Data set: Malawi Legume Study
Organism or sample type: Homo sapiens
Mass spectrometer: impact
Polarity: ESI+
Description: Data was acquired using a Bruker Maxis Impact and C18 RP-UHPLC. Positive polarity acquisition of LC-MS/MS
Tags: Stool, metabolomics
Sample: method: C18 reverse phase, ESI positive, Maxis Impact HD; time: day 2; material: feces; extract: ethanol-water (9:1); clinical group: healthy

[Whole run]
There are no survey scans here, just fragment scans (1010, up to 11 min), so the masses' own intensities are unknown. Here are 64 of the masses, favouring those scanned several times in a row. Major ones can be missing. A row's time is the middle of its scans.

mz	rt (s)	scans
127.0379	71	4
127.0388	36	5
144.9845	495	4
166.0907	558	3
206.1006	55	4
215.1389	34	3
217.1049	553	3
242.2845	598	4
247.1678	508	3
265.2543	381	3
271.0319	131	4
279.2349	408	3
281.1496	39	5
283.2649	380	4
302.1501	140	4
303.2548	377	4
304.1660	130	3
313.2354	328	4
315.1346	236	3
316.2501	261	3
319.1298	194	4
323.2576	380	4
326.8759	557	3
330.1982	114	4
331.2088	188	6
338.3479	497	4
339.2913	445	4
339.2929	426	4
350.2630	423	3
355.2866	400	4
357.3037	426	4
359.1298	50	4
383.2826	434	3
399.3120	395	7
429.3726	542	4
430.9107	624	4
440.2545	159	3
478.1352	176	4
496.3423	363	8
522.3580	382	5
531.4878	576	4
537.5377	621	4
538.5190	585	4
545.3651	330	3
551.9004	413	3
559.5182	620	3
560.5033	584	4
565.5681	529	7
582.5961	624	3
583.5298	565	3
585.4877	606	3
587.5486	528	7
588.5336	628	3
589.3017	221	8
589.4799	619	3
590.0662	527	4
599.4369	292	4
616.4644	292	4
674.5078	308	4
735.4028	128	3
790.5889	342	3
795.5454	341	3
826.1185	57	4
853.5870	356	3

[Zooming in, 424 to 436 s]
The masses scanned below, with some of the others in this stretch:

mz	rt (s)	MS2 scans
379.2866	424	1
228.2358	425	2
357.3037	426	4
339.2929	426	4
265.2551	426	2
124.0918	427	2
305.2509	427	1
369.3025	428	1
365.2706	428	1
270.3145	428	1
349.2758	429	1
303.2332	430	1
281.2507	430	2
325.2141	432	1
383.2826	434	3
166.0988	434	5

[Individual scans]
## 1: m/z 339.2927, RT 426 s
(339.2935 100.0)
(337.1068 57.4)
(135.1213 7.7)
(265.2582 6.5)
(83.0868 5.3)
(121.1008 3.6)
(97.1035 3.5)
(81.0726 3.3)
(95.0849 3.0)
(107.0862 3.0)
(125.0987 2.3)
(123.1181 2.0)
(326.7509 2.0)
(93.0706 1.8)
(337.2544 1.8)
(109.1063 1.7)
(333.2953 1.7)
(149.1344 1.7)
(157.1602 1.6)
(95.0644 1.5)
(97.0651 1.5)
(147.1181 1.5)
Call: Fragments with one fitting formula: 107.0862 C8H11+, 83.0868 C6H11+.

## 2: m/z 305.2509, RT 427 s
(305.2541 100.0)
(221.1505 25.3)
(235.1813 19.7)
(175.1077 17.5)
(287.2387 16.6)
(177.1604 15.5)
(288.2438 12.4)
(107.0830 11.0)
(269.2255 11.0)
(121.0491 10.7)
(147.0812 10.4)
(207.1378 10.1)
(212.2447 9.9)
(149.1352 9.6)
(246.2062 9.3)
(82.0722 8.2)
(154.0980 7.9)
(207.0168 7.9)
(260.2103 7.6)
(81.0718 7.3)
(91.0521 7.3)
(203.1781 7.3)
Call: Losses from the precursor: H2O to 287.2387.

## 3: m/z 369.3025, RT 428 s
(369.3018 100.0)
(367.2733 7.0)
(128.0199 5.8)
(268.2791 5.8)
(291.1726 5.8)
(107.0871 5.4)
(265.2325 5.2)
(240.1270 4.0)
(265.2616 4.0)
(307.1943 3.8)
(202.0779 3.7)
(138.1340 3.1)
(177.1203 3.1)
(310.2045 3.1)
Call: Tentative composition C22H41O4+. This scan alone may not settle the call.

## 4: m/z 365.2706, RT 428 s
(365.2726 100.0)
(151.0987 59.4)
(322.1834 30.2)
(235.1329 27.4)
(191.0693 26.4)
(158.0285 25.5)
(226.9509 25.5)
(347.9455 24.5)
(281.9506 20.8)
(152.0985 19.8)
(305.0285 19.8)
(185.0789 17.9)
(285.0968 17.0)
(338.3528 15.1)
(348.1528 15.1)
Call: Tentative composition C22H37O4+. This scan alone may not settle the call.

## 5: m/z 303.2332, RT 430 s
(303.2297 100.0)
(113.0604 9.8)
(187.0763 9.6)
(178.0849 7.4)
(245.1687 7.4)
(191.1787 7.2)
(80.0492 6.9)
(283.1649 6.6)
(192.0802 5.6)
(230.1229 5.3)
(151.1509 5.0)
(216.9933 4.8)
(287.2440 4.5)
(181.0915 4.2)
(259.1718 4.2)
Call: Tentative composition C20H31O2+. This scan alone may not settle the call.

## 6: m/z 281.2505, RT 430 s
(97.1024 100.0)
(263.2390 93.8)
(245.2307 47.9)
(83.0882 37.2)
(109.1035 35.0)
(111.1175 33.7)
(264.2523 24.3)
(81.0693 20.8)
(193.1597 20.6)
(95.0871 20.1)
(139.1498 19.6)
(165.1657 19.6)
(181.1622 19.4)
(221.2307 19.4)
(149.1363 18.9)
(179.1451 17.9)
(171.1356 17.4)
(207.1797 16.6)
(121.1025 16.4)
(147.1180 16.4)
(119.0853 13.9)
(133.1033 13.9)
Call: Losses from the precursor: H2O to 263.2390, 2 H2O to 245.2307, C2H4O2 to 221.2307. Fragments with one fitting formula: 121.1025 C9H13+, 97.1024 C7H13+.

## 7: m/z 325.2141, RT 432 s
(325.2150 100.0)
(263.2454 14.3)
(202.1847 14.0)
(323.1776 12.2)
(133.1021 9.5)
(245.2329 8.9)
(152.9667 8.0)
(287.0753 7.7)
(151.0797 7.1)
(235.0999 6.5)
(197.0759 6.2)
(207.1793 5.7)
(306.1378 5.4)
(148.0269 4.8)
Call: Tentative composition C20H30NaO2+. Another ion of the same compound would help confirm this.

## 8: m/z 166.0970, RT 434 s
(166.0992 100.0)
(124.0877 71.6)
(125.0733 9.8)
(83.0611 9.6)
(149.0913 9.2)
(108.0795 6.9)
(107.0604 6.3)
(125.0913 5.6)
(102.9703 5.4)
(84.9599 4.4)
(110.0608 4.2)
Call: Fragments with one fitting formula: 110.0608 C6H8NO+, 83.0611 C4H7N2+. Tentative formulas, best first: C8H12N3O+ 0.19.

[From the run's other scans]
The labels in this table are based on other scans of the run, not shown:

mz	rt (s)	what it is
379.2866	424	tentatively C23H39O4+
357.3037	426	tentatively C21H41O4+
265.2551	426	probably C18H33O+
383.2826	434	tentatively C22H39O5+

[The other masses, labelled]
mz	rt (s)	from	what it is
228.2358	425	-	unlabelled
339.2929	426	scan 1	unlabelled
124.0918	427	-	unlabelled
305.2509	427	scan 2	unlabelled
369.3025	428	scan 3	tentatively C22H41O4+
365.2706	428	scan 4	tentatively C22H37O4+
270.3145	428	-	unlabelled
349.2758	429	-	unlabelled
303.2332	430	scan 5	tentatively C20H31O2+
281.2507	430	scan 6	unlabelled
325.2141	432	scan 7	tentatively C20H30NaO2+
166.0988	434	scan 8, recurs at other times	unlabelled (perhaps background, or a peak's tail)